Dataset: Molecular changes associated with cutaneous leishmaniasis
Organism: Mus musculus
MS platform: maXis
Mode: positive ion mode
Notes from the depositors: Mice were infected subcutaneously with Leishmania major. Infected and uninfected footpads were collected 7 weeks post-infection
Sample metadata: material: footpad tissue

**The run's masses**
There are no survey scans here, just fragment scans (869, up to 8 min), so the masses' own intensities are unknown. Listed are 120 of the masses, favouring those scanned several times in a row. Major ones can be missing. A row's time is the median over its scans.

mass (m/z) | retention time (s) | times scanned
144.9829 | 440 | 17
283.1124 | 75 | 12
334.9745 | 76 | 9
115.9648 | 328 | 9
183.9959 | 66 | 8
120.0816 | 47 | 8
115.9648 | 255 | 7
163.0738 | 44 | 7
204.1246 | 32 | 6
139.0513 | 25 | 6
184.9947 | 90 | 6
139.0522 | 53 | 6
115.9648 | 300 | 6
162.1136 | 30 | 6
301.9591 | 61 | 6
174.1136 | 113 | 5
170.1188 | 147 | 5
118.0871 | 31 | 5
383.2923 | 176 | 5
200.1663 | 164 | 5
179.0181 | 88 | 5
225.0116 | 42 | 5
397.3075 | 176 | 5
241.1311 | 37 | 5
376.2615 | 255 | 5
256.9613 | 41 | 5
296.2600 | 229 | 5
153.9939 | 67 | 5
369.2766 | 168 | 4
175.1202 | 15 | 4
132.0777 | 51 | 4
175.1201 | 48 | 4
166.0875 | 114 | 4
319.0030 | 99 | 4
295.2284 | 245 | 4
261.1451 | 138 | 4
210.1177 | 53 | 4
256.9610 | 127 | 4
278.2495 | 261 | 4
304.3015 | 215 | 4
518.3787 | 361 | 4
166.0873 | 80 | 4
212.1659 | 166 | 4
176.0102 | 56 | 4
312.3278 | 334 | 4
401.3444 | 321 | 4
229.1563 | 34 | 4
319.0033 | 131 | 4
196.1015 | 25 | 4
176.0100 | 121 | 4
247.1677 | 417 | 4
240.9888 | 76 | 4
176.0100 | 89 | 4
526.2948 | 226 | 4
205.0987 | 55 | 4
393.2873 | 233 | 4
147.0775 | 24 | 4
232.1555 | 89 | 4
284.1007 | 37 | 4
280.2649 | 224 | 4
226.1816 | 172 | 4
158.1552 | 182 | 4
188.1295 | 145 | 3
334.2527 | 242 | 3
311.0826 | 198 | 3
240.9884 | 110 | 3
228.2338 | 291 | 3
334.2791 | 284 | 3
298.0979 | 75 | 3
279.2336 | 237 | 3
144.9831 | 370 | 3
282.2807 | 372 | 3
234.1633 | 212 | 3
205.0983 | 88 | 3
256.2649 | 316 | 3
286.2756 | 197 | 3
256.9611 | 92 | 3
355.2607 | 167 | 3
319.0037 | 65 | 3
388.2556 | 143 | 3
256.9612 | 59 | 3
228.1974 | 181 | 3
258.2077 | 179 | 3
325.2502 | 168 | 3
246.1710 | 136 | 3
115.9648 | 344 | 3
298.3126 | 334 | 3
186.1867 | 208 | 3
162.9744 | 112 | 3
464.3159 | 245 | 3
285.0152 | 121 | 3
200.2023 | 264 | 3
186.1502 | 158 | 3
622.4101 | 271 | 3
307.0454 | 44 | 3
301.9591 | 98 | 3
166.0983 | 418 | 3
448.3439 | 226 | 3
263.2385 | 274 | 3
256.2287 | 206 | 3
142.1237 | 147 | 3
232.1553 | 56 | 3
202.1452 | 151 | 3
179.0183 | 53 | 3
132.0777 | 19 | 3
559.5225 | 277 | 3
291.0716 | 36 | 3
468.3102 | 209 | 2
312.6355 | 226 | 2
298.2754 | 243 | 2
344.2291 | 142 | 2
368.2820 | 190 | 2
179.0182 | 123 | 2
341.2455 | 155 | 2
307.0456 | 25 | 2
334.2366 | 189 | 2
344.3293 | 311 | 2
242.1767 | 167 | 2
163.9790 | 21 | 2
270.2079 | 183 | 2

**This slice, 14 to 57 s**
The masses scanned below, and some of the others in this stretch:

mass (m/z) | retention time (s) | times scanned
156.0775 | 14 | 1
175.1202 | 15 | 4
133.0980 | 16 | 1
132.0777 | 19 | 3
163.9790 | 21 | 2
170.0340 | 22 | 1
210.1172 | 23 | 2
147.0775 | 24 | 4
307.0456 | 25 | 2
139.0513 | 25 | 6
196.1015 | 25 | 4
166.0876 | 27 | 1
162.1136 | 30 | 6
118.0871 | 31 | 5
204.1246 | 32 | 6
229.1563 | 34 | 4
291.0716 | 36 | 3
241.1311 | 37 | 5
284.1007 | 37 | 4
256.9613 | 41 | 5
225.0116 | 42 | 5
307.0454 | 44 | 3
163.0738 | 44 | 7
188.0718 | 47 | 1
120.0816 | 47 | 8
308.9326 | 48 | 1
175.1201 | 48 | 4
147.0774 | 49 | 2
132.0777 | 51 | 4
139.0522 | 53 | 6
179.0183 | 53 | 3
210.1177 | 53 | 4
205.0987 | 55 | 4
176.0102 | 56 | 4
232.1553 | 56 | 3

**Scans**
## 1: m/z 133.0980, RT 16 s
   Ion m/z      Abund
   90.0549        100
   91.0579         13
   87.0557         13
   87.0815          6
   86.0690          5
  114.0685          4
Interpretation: Ion C5H13N2O2+, likely [M+H]+ of C5H12N2O2; structure open.
Chance of each structure for C5H12N2O2 [M+H]+:
- 2-(1-aminoethylamino)propanoic acid, CC(N)NC(C)C(=O)O: 0.48
- 2-aminoethyl (2S)-2-aminopropanoate, CC(N)C(=O)OCCN: 0.04
- 2-aminoethyl 2-(methylamino)acetate, CNCC(=O)OCCN: 0.03
- none of these: 0.45

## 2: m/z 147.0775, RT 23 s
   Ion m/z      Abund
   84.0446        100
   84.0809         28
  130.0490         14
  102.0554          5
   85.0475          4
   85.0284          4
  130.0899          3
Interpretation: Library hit: Glutamine; C5H10N2O3; [M+H]+; N=C(O)CCC(N)C(=O)O. Belongs to Organic acids and derivatives / Carboxylic acids and derivatives.

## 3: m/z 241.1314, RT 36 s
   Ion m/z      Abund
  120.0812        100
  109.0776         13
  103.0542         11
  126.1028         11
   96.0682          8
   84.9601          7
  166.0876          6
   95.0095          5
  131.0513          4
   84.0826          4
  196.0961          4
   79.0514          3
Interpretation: [M+H]+ of C10H16N4O3; best candidate, uncertain: Anserine, Cn1cncc1CC(NC(=O)CCN)C(=O)O. A better scan would help confirm this.
Chance of each structure for C10H16N4O3 [M+H]+:
- Anserine, Cn1cncc1CC(NC(=O)CCN)C(=O)O: 0.60
- CC(N)C(=O)NC(Cc1cncn1C)C(=O)O: 0.04
- none of these: 0.36

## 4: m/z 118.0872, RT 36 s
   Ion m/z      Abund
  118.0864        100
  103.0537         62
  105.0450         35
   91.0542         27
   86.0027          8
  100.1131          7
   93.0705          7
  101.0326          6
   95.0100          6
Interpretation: Composition C5H12NO2+; not identified further.

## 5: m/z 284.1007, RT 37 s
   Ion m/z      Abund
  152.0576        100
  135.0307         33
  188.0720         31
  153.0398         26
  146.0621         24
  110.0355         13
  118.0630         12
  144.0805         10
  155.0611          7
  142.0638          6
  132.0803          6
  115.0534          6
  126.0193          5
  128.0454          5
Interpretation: Neutral losses: C5H8O4 to 152.0576. Peaks explained: 153.0398 C5H5N4O2+, 128.0454 C4H6N3O2+, 126.0193 C5H4NO3+, 110.0355 C4H4N3O+. [M+H]+ of C10H13N5O5; a weak lead is Guanosine, Nc1nc2c(ncn2C2OC(CO)C(O)C2O)c(=O)[nH]1 or something close to it. Likely class: Purine nucleosides.
Chance of each structure for C10H13N5O5 [M+H]+:
- Guanosine, Nc1nc2c(ncn2C2OC(CO)C(O)C2O)c(=O)[nH]1: 0.26
- 7-beta-Ribofuranosylguanine, Nc1nc2ncn(C3OC(CO)C(O)C3O)c2c(=O)[nH]1: 0.11
- Nc1nc2c(ncn2C2(O)COC(CO)C2O)c(=O)[nH]1: 0.03
- none of these: 0.60

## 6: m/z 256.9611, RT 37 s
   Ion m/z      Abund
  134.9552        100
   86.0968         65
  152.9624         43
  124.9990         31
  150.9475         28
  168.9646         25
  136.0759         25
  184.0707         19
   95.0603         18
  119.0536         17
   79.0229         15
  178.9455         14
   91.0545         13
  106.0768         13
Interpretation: Likely inorganic or metal-containing ion. A better scan would help confirm this.

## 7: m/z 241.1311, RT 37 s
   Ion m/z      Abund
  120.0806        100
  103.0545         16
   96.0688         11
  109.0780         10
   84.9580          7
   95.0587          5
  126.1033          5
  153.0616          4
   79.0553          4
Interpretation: [M+H]+ of C10H16N4O3; best candidate, uncertain: Anserine, Cn1cncc1CC(NC(=O)CCN)C(=O)O. A better scan would help confirm this.
Chance of each structure for C10H16N4O3 [M+H]+:
- Anserine, Cn1cncc1CC(NC(=O)CCN)C(=O)O: 0.56
- CC(N)C(=O)NC(Cc1cncn1C)C(=O)O: 0.04
- none of these: 0.40

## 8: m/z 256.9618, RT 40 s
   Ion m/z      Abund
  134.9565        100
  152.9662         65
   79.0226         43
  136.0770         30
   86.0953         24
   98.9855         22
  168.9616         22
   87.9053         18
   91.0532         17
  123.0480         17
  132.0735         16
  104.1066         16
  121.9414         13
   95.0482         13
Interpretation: Likely inorganic or metal-containing ion. A better scan would help confirm this.

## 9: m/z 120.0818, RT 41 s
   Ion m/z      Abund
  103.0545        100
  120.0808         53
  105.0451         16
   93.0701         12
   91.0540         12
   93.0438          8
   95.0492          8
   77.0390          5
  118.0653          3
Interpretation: Neutral losses: NH3 to 103.0545, HCN to 93.0701. Composition C8H10N+; not identified further. A better scan would help confirm this.

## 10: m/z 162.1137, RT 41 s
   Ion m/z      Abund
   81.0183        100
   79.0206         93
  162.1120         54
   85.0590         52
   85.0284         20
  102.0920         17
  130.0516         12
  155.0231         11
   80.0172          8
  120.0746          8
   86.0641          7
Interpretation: Neutral losses: C2H4O2 to 102.0920. Peaks explained: 102.0920 C5H12NO+, 85.0284 C4H5O2+. Composition C7H16NO3+; not identified further. Some main peaks are unassigned, so the spectrum may be mixed.

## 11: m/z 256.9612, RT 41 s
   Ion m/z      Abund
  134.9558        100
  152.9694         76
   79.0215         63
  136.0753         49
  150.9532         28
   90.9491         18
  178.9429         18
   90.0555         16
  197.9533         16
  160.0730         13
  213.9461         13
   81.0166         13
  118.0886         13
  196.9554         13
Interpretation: Likely inorganic or metal-containing ion. A better scan would help confirm this.

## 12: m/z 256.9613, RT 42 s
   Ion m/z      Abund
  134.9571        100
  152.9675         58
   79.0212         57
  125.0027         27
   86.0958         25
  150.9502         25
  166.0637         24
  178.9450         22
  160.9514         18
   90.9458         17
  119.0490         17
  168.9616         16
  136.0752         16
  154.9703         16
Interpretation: Likely inorganic or metal-containing ion. A better scan would help confirm this.

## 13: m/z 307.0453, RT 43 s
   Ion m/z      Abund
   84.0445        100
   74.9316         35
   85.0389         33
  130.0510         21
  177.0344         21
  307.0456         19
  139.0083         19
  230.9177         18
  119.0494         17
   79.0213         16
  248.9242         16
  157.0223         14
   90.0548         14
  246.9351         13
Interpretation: Low-mass fragments fit 90.0548 C3H8NO2+, 85.0389 C3H5N2O+. No confident formula. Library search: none.

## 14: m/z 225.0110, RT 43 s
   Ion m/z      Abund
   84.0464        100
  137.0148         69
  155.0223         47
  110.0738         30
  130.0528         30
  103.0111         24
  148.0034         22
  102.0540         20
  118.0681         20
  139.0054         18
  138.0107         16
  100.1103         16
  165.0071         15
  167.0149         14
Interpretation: No confident formula. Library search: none.

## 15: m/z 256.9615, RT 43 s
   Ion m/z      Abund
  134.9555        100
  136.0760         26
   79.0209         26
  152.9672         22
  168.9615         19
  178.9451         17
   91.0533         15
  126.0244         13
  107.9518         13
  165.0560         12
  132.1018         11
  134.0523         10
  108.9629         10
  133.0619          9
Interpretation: Likely inorganic or metal-containing ion. A better scan would help confirm this.

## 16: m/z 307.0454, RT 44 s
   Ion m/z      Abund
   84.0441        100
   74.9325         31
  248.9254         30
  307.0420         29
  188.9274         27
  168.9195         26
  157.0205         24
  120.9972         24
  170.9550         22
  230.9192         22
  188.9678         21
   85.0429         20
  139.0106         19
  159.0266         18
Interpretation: No confident formula. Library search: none.

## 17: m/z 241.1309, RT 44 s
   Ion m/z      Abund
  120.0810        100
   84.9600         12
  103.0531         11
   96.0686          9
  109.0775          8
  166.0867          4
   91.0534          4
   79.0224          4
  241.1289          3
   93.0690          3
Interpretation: Low-mass fragments fit 109.0775 C6H9N2+. Tentative formulas, best first: C8H22N2O4P+ 0.10. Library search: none.

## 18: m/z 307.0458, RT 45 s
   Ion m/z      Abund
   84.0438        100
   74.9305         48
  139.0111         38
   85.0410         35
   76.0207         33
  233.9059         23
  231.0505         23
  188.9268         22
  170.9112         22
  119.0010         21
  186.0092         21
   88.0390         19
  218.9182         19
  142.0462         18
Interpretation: Low-mass fragments fit 88.0390 C3H6NO2+, 85.0410 C3H5N2O+. No confident formula. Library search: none.

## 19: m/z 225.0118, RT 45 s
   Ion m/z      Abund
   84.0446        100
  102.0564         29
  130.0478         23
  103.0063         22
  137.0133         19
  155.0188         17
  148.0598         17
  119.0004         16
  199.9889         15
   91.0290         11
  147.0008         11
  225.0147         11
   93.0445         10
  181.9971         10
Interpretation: Tentative formulas, best first: C7H10KN2O2S+ 0.25. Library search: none.

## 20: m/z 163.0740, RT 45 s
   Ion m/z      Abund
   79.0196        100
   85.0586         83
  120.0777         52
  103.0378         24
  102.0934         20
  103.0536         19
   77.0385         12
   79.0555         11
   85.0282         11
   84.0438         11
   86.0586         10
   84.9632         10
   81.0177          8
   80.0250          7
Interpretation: Neutral losses: C2H4O2 to 103.0536, C6H6 to 85.0282. Low-mass fragments fit 86.0586 C4H8NO+, 79.0555 C6H7+. No confident formula. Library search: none.

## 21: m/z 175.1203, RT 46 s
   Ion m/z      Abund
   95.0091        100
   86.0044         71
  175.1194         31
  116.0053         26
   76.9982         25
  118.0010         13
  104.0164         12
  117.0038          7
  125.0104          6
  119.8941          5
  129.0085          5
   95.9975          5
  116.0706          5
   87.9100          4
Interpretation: Composition C6H15N4O2+; not identified further. Some main peaks are unassigned, so the spectrum may be mixed.

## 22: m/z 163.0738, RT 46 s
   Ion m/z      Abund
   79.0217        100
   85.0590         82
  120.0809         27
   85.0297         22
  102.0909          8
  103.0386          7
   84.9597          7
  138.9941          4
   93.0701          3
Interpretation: Low-mass fragments fit 85.0297 C4H5O2+. No confident formula. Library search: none.

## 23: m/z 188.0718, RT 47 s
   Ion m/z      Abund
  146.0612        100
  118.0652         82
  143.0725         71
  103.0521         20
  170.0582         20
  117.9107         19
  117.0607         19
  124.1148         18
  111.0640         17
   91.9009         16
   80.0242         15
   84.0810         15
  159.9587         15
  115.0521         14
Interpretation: Composition C11H10NO2+; not identified further.

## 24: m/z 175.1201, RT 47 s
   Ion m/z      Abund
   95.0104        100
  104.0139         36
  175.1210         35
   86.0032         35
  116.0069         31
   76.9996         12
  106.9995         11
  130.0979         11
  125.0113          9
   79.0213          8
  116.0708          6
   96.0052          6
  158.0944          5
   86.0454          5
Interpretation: Neutral losses: CH3NO to 130.0979. Assigned product ions: 158.0944 C6H12N3O2+, 130.0979 C5H12N3O+, 116.0708 C5H10NO2+. Composition C6H15N4O2+; not identified further.

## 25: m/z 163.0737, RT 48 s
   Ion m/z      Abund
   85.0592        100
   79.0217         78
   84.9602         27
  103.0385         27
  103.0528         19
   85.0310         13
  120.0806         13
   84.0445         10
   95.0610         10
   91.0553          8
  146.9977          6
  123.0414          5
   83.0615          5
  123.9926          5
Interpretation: Neutral losses: C2H4O2 to 103.0528. Low-mass fragments fit 83.0615 C4H7N2+. No confident formula. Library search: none.

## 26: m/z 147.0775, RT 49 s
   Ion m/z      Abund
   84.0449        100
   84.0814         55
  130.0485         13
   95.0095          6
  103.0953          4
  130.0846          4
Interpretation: Likely Glutamine, NC(=O)CCC(N)C(=O)O (C5H10N2O3, [M+H]+). Likely class: Carboxylic acids and derivatives.
Chance of each structure for C5H10N2O3 [M+H]+:
- Glutamine, NC(=O)CCC(N)C(=O)O: 0.76
- none of these: 0.24

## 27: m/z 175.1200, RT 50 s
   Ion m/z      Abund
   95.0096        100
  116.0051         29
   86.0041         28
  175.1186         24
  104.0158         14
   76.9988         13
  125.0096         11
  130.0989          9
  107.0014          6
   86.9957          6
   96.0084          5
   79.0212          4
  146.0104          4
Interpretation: Fragments: 130.0989 C5H12N3O+, 96.0084 C4H2NO2+. Composition C6H15N4O2+; not identified further. Some main peaks are unassigned, so the spectrum may be mixed.

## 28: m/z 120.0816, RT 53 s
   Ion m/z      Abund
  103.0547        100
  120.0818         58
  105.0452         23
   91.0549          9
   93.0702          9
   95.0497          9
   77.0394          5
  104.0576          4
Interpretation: Neutral losses: NH3 to 103.0547. Composition C8H10N+; not identified further. A better scan would help confirm this.

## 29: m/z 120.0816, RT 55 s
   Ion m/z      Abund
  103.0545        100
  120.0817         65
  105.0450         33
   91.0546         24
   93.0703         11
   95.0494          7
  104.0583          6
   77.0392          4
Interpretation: Composition C8H10N+; not identified further.

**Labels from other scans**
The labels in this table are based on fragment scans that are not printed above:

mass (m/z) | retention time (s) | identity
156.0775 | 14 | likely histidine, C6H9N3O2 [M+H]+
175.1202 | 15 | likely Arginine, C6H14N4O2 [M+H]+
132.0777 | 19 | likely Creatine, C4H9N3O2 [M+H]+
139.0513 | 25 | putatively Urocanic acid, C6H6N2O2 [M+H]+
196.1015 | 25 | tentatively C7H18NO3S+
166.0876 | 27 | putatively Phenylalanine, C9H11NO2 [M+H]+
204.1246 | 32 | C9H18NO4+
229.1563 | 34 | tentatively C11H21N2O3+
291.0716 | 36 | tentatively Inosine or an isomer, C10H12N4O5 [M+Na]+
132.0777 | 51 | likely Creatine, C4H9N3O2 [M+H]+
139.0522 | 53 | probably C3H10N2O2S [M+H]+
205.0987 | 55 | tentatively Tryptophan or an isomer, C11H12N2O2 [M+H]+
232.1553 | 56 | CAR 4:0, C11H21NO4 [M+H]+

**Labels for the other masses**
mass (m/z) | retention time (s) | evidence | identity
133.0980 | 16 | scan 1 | probably C5H12N2O2 [M+H]+
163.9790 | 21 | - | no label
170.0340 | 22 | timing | probably [M+K]+ of the molecule that gives 132.0777 (likely Creatine)
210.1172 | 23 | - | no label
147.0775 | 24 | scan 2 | putatively Glutamine, C5H10N2O3 [M+H]+
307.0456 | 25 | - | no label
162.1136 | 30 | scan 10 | probably C7H16NO3+ (the spectrum may be mixed)
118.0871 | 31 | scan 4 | probably C5H12NO2+
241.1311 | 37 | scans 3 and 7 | tentatively Anserine, C10H16N4O3 [M+H]+
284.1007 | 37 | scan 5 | tentatively Guanosine or an isomer, C10H13N5O5 [M+H]+
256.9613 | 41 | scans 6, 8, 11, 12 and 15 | probably an inorganic or metal-containing ion
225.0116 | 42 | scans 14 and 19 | no label
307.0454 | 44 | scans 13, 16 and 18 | no label
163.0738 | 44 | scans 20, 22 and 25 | no label
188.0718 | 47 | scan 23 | C11H10NO2+
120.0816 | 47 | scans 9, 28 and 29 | probably C8H10N+
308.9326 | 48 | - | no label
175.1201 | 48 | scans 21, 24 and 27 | probably C6H15N4O2+ (the spectrum may be mixed)
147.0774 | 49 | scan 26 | likely Glutamine, C5H10N2O3 [M+H]+
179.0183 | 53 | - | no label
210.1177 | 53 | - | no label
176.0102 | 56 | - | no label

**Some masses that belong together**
- At 19 s, 2 masses probably come from one molecule, likely Creatine (C4H9N3O2): 132.0777 [M+H]+ and 170.0340 [M+K]+.